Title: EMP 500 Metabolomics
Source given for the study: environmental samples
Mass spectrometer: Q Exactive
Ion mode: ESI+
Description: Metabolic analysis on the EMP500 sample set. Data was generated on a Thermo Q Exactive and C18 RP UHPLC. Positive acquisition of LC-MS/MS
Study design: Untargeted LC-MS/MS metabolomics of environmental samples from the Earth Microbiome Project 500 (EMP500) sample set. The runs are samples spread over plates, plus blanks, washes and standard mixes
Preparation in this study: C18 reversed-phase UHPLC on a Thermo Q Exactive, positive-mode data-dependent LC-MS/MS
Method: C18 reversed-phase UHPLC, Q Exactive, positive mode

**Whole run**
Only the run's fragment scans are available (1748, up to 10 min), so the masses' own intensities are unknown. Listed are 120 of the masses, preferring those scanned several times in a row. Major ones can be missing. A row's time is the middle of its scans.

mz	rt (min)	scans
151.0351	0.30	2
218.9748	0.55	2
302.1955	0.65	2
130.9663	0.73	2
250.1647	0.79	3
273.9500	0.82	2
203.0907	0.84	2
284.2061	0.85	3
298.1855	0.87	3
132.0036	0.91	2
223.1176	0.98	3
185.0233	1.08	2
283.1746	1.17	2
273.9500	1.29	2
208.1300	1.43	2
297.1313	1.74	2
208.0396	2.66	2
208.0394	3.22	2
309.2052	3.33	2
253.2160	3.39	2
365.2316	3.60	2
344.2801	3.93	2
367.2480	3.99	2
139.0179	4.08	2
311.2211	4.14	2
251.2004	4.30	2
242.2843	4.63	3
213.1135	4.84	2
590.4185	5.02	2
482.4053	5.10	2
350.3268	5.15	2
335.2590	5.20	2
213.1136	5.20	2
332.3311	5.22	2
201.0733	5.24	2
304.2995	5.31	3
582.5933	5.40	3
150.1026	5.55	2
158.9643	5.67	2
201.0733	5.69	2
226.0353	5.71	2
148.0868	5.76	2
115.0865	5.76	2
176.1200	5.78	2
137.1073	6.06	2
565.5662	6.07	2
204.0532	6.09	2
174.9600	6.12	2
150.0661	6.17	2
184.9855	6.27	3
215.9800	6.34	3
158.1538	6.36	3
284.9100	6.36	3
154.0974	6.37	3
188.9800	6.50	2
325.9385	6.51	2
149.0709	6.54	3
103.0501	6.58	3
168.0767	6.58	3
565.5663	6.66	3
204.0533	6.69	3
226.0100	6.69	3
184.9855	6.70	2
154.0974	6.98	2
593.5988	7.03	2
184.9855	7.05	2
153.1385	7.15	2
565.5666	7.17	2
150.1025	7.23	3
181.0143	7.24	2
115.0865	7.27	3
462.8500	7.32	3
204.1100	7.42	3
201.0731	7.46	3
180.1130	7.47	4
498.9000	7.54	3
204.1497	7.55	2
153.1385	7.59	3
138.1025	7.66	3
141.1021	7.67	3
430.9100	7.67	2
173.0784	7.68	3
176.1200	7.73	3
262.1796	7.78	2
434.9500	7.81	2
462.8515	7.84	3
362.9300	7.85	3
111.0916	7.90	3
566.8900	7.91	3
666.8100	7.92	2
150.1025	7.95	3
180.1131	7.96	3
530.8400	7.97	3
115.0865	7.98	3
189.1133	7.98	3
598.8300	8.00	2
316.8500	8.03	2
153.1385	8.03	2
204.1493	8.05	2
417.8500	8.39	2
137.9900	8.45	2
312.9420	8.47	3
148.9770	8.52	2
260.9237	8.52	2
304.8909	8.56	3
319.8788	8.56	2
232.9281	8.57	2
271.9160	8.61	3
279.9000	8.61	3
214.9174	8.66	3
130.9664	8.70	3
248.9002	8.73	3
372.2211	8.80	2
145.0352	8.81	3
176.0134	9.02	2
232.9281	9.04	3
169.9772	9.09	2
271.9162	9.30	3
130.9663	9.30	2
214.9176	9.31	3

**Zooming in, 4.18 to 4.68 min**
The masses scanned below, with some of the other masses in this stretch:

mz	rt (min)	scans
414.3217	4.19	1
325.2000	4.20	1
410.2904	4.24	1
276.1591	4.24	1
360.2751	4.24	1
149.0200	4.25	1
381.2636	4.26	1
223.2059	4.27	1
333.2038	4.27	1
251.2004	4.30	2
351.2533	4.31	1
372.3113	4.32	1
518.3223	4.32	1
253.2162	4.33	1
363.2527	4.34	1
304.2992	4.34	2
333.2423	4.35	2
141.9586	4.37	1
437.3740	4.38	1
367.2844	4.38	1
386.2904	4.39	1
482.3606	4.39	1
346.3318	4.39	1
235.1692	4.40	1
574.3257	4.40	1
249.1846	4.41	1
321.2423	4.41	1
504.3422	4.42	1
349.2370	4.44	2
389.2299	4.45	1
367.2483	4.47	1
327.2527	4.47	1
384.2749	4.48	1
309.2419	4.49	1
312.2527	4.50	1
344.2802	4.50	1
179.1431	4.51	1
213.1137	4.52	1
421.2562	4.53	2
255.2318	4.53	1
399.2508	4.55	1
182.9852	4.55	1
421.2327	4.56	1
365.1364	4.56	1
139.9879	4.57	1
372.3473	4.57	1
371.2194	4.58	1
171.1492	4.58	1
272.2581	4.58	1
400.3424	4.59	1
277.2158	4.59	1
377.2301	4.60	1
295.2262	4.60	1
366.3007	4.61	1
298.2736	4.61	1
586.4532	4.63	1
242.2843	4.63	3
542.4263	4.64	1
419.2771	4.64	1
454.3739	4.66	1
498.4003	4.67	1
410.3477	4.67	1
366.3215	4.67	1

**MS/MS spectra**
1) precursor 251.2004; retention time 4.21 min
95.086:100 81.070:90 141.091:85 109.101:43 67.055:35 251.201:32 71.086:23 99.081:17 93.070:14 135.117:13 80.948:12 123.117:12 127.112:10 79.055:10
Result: The ion is C16H27O2+.
Annotated peaks:
- 67.055: C5H7+ loss of C11H20O2
- 71.086: C5H11+ loss of C11H16O2
- 79.055: C6H7+ loss of C10H20O2
- 81.070: C6H9+ loss of C10H18O2
- 93.070: C7H9+ loss of C9H18O2
- 95.086: C7H11+ loss of C9H16O2
- 99.081: C6H11O+ loss of C10H16O
- 109.101: C8H13+ loss of C8H14O2
- 123.117: C9H15+ loss of C7H12O2
- 127.112: C8H15O+ loss of C8H12O
- 135.117: C10H15+ loss of C6H12O2
- 141.091: C8H13O2+ loss of C8H14
- 251.201: C16H27O2+ (precursor)

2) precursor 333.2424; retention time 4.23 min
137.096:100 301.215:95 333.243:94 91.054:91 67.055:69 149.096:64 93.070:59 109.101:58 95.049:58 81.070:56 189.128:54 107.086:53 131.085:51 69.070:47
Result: The ion is C21H33O3+.
Annotated peaks:
- 67.055: C5H7+
- 69.070: C5H9+
- 81.070: C6H9+
- 91.054: C7H7+
- 93.070: C7H9+
- 95.049: C6H7O+
- 107.086: C8H11+
- 109.101: C8H13+
- 131.085: C10H11+
- 137.096: C9H13O+ loss of C12H20O2
- 149.096: C10H13O+ loss of C11H20O2
- 189.128: C13H17O+ loss of C8H16O2
- 301.215: C20H29O2+ loss of CH4O
- 333.243: C21H33O3+ (precursor)

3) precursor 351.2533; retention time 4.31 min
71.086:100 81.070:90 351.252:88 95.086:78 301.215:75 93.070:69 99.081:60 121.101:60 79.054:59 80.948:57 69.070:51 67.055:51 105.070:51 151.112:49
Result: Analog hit: FA 18:3;O | [M+H]+ | delta +56.0262 | +C3H4O. Ion C21H35O4+, neutral C21H34O4. The link is tentative.
Annotated peaks:
- 67.055: C5H7+
- 69.070: C5H9+
- 71.086: C5H11+
- 79.054: C6H7+
- 81.070: C6H9+
- 93.070: C7H9+
- 95.086: C7H11+
- 99.081: C6H11O+
- 105.070: C8H9+
- 121.101: C9H13+
- 151.112: C10H15O+
- 351.252: C21H35O4+ (precursor)

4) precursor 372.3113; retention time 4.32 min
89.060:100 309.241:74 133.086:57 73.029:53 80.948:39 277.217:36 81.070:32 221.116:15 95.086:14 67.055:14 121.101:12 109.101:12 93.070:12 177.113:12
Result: The ion is C21H42NO4+. Class: Fatty Acyls.
Annotated peaks:
- 67.055: C5H7+
- 73.029: C3H5O2+
- 81.070: C6H9+
- 93.070: C7H9+
- 95.086: C7H11+
- 109.101: C8H13+
- 121.101: C9H13+
- 277.217: C18H29O2+
- 309.241: C19H33O3+

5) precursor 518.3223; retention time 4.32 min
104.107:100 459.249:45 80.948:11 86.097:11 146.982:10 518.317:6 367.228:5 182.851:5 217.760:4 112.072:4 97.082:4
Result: Likely the lipid LPC 16:0 (C24H50NO7P, [M+Na]+).
Annotated peaks:
- 86.097: C5H12N+
- 104.107: C5H14NO+
- 146.982: C2H5NaO4P+
- 459.249: C21H41NaO7P+ loss of C3H9N
- 518.317: C24H50NNaO7P+ (precursor)

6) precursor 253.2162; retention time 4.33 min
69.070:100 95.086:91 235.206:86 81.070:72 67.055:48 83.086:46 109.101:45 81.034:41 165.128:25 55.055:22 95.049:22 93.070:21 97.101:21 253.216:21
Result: The ion is C16H29O2+.
Annotated peaks:
- 55.055: C4H7+ loss of C12H22O2
- 67.055: C5H7+ loss of C11H22O2
- 69.070: C5H9+ loss of C11H20O2
- 81.034: C5H5O+ loss of C11H24O
- 81.070: C6H9+ loss of C10H20O2
- 83.086: C6H11+ loss of C10H18O2
- 93.070: C7H9+ loss of C9H20O2
- 95.049: C6H7O+ loss of C10H22O
- 95.086: C7H11+ loss of C9H18O2
- 97.101: C7H13+ loss of C9H16O2
- 109.101: C8H13+ loss of C8H16O2
- 165.128: C11H17O+ loss of C5H12O
- 235.206: C16H27O+ loss of H2O
- 253.216: C16H29O2+ (precursor)

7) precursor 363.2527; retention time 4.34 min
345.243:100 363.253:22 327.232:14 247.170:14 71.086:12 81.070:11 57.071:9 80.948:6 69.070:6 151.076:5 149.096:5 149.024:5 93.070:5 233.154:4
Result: The ion is C22H35O4+.
Annotated peaks:
- 57.071: C4H9+
- 69.070: C5H9+
- 71.086: C5H11+
- 81.070: C6H9+
- 93.070: C7H9+
- 149.024: C8H5O3+
- 149.096: C10H13O+
- 151.076: C9H11O2+
- 233.154: C15H21O2+ loss of C7H14O2
- 247.170: C16H23O2+ loss of C6H12O2
- 327.232: C22H31O2+ loss of 2 H2O
- 345.243: C22H33O3+ loss of H2O
- 363.253: C22H35O4+ (precursor)

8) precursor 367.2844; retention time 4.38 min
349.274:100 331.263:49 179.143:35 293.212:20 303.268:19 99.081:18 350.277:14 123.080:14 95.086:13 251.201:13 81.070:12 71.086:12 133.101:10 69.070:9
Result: Ion C22H39O4+, likely [M+H]+ of C22H38O4; structure open.
Annotated peaks:
- 69.070: C5H9+
- 71.086: C5H11+
- 81.070: C6H9+
- 95.086: C7H11+
- 99.081: C6H11O+
- 123.080: C8H11O+
- 133.101: C10H13+
- 179.143: C12H19O+ loss of C10H20O3
- 251.201: C16H27O2+ loss of C6H12O2
- 293.212: C18H29O3+ loss of C4H10O
- 303.268: C21H35O+ loss of CH2O2 + H2O
- 331.263: C22H35O2+ loss of 2 H2O
- 349.274: C22H37O3+ loss of H2O

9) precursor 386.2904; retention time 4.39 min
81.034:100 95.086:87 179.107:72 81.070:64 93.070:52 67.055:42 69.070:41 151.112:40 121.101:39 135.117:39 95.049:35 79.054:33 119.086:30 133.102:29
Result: Ion C21H40NO5+, likely [M+NH4]+ of C21H36O5; structure open.
Annotated peaks:
- 67.055: C5H7+
- 69.070: C5H9+
- 79.054: C6H7+
- 81.034: C5H5O+
- 81.070: C6H9+
- 93.070: C7H9+
- 95.049: C6H7O+
- 95.086: C7H11+
- 119.086: C9H11+
- 121.101: C9H13+
- 133.102: C10H13+
- 135.117: C10H15+
- 151.112: C10H15O+
- 179.107: C11H15O2+

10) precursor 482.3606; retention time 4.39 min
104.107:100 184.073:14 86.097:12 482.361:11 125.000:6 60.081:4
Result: LPC O-16:0, C24H52NO6P, [M+H]+ (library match).
Annotated peaks:
- 60.081: C3H10N+
- 86.097: C5H12N+
- 104.107: C5H14NO+
- 125.000: C2H6O4P+
- 184.073: C5H15NO4P+
- 482.361: C24H53NO6P+ (precursor)

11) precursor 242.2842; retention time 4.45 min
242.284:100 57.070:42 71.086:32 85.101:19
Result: The ion is C16H36N+.
Annotated peaks:
- 57.070: C4H9+ loss of C12H27N
- 71.086: C5H11+ loss of C11H25N
- 85.101: C6H13+ loss of C10H23N
- 242.284: C16H36N+ (precursor)

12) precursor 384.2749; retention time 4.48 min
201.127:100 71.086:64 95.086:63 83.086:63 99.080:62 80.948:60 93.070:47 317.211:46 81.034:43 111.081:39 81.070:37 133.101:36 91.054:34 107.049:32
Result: Ion C21H38NO5+, likely [M+NH4]+ of C21H34O5; structure open.
Annotated peaks:
- 71.086: C5H11+
- 81.034: C5H5O+
- 81.070: C6H9+
- 83.086: C6H11+
- 91.054: C7H7+
- 93.070: C7H9+
- 95.086: C7H11+
- 99.080: C6H11O+
- 107.049: C7H7O+
- 111.081: C7H11O+
- 133.101: C10H13+
- 201.127: C14H17O+
- 317.211: C20H29O3+

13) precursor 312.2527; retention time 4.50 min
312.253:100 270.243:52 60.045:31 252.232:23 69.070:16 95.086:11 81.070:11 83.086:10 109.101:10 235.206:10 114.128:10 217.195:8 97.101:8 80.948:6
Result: The ion is C18H34NO3+.
Annotated peaks:
- 60.045: C2H6NO+
- 69.070: C5H9+
- 81.070: C6H9+
- 83.086: C6H11+
- 95.086: C7H11+
- 97.101: C7H13+
- 109.101: C8H13+
- 114.128: C7H16N+ loss of C11H18O3
- 217.195: C16H25+
- 235.206: C16H27O+ loss of C2H7NO2
- 252.232: C16H30NO+ loss of C2H4O2
- 270.243: C16H32NO2+ loss of C2H2O
- 312.253: C18H34NO3+ (precursor)

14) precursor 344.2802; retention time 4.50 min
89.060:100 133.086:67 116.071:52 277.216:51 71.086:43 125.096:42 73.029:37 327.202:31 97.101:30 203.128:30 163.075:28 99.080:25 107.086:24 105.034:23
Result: The ion is C19H38NO4+.
Annotated peaks:
- 71.086: C5H11+
- 73.029: C3H5O2+
- 97.101: C7H13+
- 99.080: C6H11O+
- 105.034: C7H5O+
- 107.086: C8H11+
- 125.096: C8H13O+
- 163.075: C10H11O2+
- 203.128: C10H19O4+ loss of C9H19N
- 277.216: C18H29O2+

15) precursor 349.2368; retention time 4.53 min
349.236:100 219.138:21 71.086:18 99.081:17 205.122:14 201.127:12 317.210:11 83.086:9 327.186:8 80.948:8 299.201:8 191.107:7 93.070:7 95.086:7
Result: Appears at about the same time as scan 12, and the two masses fit one molecule, C21H34O5, as [M+NH4]+ there and [M+H-H2O]+ here. That would make the ion C21H33O4+.
Annotated peaks:
- 71.086: C5H11+
- 83.086: C6H11+
- 93.070: C7H9+
- 95.086: C7H11+
- 99.081: C6H11O+
- 191.107: C12H15O2+ loss of C9H18O2
- 201.127: C14H17O+ loss of C7H16O3
- 205.122: C13H17O2+ loss of C8H16O2
- 219.138: C14H19O2+ loss of C7H14O2
- 299.201: C20H27O2+
- 317.210: C20H29O3+ loss of CH4O
- 349.236: C21H33O4+ (precursor)

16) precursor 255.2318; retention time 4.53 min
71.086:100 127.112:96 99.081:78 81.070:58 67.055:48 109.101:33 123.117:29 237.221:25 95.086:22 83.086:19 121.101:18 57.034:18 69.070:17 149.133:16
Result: The ion is C16H31O2+.
Ranked candidates for C16H30O2 [M+H]+:
- hexadecane-6,11-dione, CCCCCC(=O)CCCCC(=O)CCCCC: 10%
- CCCCCC(=O)C=CCCCCCCCCO (in silico): 5%
- not listed: 85%
Annotated peaks:
- 57.034: C3H5O+ loss of C13H26O
- 67.055: C5H7+ loss of C11H24O2
- 69.070: C5H9+ loss of C11H22O2
- 71.086: C5H11+ loss of C11H20O2
- 81.070: C6H9+ loss of C10H22O2
- 83.086: C6H11+ loss of C10H20O2
- 95.086: C7H11+ loss of C9H20O2
- 99.081: C6H11O+ loss of C10H20O
- 109.101: C8H13+ loss of C8H18O2
- 121.101: C9H13+
- 123.117: C9H15+ loss of C7H16O2
- 127.112: C8H15O+ loss of C8H16O
- 237.221: C16H29O+ loss of H2O

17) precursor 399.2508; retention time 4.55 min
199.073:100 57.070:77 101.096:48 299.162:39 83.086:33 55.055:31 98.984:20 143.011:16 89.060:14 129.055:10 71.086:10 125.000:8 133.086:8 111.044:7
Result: Best structure, with high confidence: Tri(butoxyethyl)phosphate, CCCCOCCOP(=O)(OCCOCCCC)OCCOCCCC (C18H39O7P, [M+H]+). Class: Organic phosphoric acids and derivatives.
Ranked candidates for C18H39O7P [M+H]+:
- Tri(butoxyethyl)phosphate, CCCCOCCOP(=O)(OCCOCCCC)OCCOCCCC: 96%
- not listed: 4%
Annotated peaks:
- 55.055: C4H7+
- 57.070: C4H9+
- 71.086: C5H11+
- 83.086: C6H11+
- 89.060: C4H9O2+
- 98.984: H4O4P+
- 101.096: C6H13O+
- 111.044: C6H7O2+
- 125.000: C2H6O4P+
- 129.055: C6H9O3+
- 133.086: C6H13O3+
- 143.011: C2H8O5P+
- 199.073: C6H16O5P+
- 299.162: C12H28O6P+ loss of C6H12O

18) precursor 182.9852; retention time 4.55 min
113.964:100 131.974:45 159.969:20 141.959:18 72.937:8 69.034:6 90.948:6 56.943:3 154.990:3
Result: Likely inorganic or metal-containing ion.

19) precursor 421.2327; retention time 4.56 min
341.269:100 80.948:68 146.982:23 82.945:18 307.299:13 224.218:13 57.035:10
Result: Comes out with scan 17, and the two masses fit one molecule, C18H39O7P, as [M+H]+ there and [M+Na]+ here. That would make the ion C18H39NaO7P+.
Ranked candidates for C18H39O7P [M+Na]+:
- 2-[2-(2-dodecoxyethoxy)ethoxy]ethyl dihydrogen phosphate, CCCCCCCCCCCCOCCOCCOCCOP(=O)(O)O: 7%
- CC(C)CC(C)CC(CC(C)C)OCCOCCOCCOP(=O)(O)O (in silico): 5%
- not listed: 88%
Annotated peaks:
- 146.982: C2H5NaO4P+
- 341.269: C18H38NaO4+ loss of HPO3

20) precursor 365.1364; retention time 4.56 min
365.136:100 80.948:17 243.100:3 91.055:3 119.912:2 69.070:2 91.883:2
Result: Best ion formula, uncertain: C20H22NaO5+. This scan alone may not settle the call.

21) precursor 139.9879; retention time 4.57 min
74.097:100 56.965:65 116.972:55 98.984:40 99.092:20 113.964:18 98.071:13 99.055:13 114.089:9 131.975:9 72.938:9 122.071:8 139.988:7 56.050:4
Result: Likely inorganic or metal-containing ion.

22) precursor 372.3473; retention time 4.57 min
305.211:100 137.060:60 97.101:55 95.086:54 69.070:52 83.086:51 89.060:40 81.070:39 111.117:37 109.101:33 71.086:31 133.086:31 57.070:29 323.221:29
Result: Ion C22H46NO3+, likely [M+NH4]+ of C22H42O3; structure open.
Annotated peaks:
- 57.070: C4H9+
- 69.070: C5H9+
- 71.086: C5H11+
- 81.070: C6H9+
- 83.086: C6H11+
- 95.086: C7H11+
- 97.101: C7H13+
- 109.101: C8H13+
- 111.117: C8H15+

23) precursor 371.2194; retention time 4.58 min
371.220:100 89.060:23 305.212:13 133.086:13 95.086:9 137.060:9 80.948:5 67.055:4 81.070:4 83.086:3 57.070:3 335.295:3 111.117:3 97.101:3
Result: Ion C21H32NaO4+, likely [M+Na]+ of C21H32O4; structure open.
Ranked candidates for C21H32O4 [M+Na]+:
- [10]-Gingerdione, CCCCCCCCCC(=O)CC(=O)CCc1ccc(O)c(OC)c1: 13%
- 6-hydroxy-1-(4-hydroxy-3-methoxyphenyl)tetradec-4-en-3-one, CCCCCCCCC(O)C=CC(=O)CCc1ccc(O)c(OC)c1: 4%
- not listed: 83%
Annotated peaks:
- 57.070: C4H9+
- 67.055: C5H7+
- 81.070: C6H9+
- 83.086: C6H11+
- 95.086: C7H11+
- 97.101: C7H13+
- 111.117: C8H15+
- 137.060: C8H9O2+
- 305.212: C19H29O3+ loss of C2H3NaO
- 371.220: C21H32NaO4+ (precursor)

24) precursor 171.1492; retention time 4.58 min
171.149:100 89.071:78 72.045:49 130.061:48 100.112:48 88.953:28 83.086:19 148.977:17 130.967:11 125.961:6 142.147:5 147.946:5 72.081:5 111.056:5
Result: Ion C9H19N2O+, likely [M+H]+ of C9H18N2O; structure open.
Annotated peaks:
- 72.045: C3H6NO+ loss of C6H13N
- 72.081: C4H10N+ loss of C5H9NO
- 83.086: C6H11+ loss of C3H8N2O
- 89.071: C3H9N2O+ loss of C6H10
- 100.112: C6H14N+ loss of C3H5NO
- 171.149: C9H19N2O+ (precursor)

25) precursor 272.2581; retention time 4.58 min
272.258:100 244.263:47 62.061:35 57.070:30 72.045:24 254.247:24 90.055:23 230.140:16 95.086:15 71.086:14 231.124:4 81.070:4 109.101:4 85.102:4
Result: Lipid: NAE 14:0 (C16H33NO2, [M+H]+). The spectrum gives chain length, not branching or attachment site.
Annotated peaks:
- 57.070: C4H9+
- 62.061: C2H8NO+
- 71.086: C5H11+
- 72.045: C3H6NO+
- 81.070: C6H9+
- 85.102: C6H13+ loss of C10H21NO2
- 90.055: C3H8NO2+ loss of C13H26
- 95.086: C7H11+
- 109.101: C8H13+
- 244.263: C15H34NO+ loss of CO
- 254.247: C16H32NO+ loss of H2O
- 272.258: C16H34NO2+ (precursor)

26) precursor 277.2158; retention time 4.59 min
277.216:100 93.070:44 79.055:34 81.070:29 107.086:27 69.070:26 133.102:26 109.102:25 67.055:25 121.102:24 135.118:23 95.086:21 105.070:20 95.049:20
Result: The ion is C18H29O2+.
Annotated peaks:
- 67.055: C5H7+
- 69.070: C5H9+
- 79.055: C6H7+ loss of C12H22O2
- 81.070: C6H9+ loss of C12H20O2
- 93.070: C7H9+ loss of C11H20O2
- 95.049: C6H7O+ loss of C12H22O
- 95.086: C7H11+ loss of C11H18O2
- 105.070: C8H9+ loss of C10H20O2
- 107.086: C8H11+ loss of C10H18O2
- 109.102: C8H13+ loss of C10H16O2
- 121.102: C9H13+ loss of C9H16O2
- 133.102: C10H13+ loss of C8H16O2
- 135.118: C10H15+ loss of C8H14O2
- 277.216: C18H29O2+ (precursor)

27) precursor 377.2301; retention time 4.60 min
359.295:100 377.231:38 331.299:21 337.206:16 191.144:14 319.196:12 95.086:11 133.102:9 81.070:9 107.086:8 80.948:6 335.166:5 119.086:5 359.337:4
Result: The ion is C20H34NaO5+. This ion alone may not settle the call. Much of the strong signal is not assigned to this ion.

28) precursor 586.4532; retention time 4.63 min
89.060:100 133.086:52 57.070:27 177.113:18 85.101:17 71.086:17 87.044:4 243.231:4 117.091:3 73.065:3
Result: Tentatively CCCCCCCCCCCOCCOCCOCCOCCOCCOCCOCCOCCOCCO or a related isomer (C29H60O10, [M+NH4]+).
Annotated peaks:
- 57.070: C4H9+
- 71.086: C5H11+
- 85.101: C6H13+
- 87.044: C4H7O2+
- 89.060: C4H9O2+
- 133.086: C6H13O3+
- 177.113: C8H17O4+

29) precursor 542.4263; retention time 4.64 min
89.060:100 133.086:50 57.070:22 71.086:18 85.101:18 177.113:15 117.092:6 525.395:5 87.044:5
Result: Tentatively CCCCCCCCCCCOCCOCCOCCOCCOCCOCCOCCOCCO or a related isomer (C27H56O9, [M+NH4]+). Class: Organooxygen compounds.
Annotated peaks:
- 57.070: C4H9+
- 71.086: C5H11+
- 85.101: C6H13+
- 87.044: C4H7O2+
- 89.060: C4H9O2+
- 117.092: C6H13O2+
- 133.086: C6H13O3+
- 177.113: C8H17O4+

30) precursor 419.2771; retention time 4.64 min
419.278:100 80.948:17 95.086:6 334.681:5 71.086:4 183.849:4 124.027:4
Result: Best ion formula, uncertain: C23H40NaO5+. This scan alone may not settle the call.

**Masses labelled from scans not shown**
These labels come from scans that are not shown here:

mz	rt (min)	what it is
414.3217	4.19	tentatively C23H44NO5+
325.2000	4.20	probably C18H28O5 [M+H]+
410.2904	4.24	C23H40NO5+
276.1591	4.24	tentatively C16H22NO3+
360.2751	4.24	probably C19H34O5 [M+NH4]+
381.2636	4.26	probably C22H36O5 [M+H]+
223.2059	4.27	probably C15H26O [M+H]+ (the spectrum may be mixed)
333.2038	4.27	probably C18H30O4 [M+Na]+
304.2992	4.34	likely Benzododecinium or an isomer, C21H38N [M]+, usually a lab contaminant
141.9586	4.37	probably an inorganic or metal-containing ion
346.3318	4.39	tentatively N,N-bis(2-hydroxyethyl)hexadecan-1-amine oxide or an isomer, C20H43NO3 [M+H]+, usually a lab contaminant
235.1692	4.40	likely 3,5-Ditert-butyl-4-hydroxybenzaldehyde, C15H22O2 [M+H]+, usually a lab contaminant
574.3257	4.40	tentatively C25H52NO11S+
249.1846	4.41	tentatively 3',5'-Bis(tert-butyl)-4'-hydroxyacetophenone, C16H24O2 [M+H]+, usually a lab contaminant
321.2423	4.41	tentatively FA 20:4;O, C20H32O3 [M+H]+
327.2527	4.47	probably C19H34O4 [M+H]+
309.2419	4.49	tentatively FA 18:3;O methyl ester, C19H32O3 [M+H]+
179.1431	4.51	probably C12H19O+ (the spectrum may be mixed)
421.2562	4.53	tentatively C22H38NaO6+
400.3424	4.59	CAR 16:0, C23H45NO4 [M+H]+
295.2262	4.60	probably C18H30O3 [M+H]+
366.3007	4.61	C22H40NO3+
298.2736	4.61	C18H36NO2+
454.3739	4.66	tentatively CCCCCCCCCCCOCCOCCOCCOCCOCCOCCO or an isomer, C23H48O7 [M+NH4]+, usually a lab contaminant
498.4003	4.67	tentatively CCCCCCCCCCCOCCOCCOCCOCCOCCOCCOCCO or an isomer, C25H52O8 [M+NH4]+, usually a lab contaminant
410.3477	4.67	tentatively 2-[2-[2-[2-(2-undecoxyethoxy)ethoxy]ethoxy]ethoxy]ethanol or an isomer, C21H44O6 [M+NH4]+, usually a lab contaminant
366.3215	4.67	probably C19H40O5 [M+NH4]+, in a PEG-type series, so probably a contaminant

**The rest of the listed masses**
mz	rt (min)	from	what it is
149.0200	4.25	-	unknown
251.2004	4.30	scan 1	C16H27O2+
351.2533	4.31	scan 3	probably C21H34O4 [M+H]+
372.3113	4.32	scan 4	C21H42NO4+
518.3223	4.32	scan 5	likely LPC 16:0, C24H50NO7P [M+Na]+
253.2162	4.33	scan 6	C16H29O2+
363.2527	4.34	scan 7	C22H35O4+
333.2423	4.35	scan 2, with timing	probably [M+H-H2O]+ of the molecule that gives 351.2533 (C21H34O4)
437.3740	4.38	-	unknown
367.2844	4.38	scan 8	probably C22H38O4 [M+H]+
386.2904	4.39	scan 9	probably C21H36O5 [M+NH4]+
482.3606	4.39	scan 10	putatively LPC O-16:0, C24H52NO6P [M+H]+
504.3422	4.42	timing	probably [M+Na]+ of the molecule that gives 482.3606 (putatively LPC O-16:0)
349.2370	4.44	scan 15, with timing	probably [M+H-H2O]+ of the molecule that gives 384.2749 (C21H34O5)
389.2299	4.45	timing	probably [M+Na]+ of the molecule that gives 384.2749 (C21H34O5)
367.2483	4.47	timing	probably [M+H]+ of the molecule that gives 384.2749 (C21H34O5)
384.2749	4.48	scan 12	probably C21H34O5 [M+NH4]+
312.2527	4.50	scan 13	C18H34NO3+
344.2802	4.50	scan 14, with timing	probably [M+NH4]+ of the molecule that gives 327.2527 (C19H34O4)
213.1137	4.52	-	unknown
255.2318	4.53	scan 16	C16H31O2+
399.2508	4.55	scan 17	Tri(butoxyethyl)phosphate, C18H39O7P [M+H]+, usually a lab contaminant
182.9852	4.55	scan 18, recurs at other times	probably an inorganic or metal-containing ion (perhaps background, or a peak's tail)
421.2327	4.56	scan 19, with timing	probably [M+Na]+ of the molecule that gives 399.2508 (Tri(butoxyethyl)phosphate), usually a lab contaminant
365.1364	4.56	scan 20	tentatively C20H22NaO5+
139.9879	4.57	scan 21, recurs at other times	probably an inorganic or metal-containing ion (perhaps background, or a peak's tail)
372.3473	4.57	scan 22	probably C22H42O3 [M+NH4]+
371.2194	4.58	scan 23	probably C21H32O4 [M+Na]+
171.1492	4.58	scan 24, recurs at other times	probably C9H18N2O [M+H]+ (perhaps background, or a peak's tail)
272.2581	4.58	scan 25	NAE 14:0, C16H33NO2 [M+H]+
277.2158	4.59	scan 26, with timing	probably [M+H-H2O]+ of the molecule that gives 295.2262 (C18H30O3)
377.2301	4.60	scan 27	probably C20H34NaO5+ (the spectrum may be mixed)
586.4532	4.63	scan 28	tentatively CCCCCCCCCCCOCCOCCOCCOCCOCCOCCOCCOCCOCCO or an isomer, C29H60O10 [M+NH4]+, usually a lab contaminant
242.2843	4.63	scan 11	C16H36N+
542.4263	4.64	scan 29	tentatively CCCCCCCCCCCOCCOCCOCCOCCOCCOCCOCCOCCO or an isomer, C27H56O9 [M+NH4]+, usually a lab contaminant
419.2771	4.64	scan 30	tentatively C23H40NaO5+

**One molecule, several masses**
- At 4.31 min, 2 masses probably come from one molecule, C21H34O4: 351.2533 [M+H]+ and 333.2423 [M+H-H2O]+.
- At 4.39 min, 2 masses probably come from one molecule, putatively LPC O-16:0 (C24H52NO6P): 482.3606 [M+H]+ and 504.3422 [M+Na]+.
- At 4.47 min, 2 masses probably come from one molecule, C19H34O4: 327.2527 [M+H]+ and 344.2802 [M+NH4]+.
- At 4.48 min, 4 masses probably come from one molecule, C21H34O5: 384.2749 [M+NH4]+, 367.2483 [M+H]+, 389.2299 [M+Na]+ and 349.2370 [M+H-H2O]+.
- At 4.55 min, 2 masses probably come from one molecule, Tri(butoxyethyl)phosphate (C18H39O7P), usually a lab contaminant: 399.2508 [M+H]+ and 421.2327 [M+Na]+.
- At 4.60 min, 2 masses probably come from one molecule, C18H30O3: 295.2262 [M+H]+ and 277.2158 [M+H-H2O]+.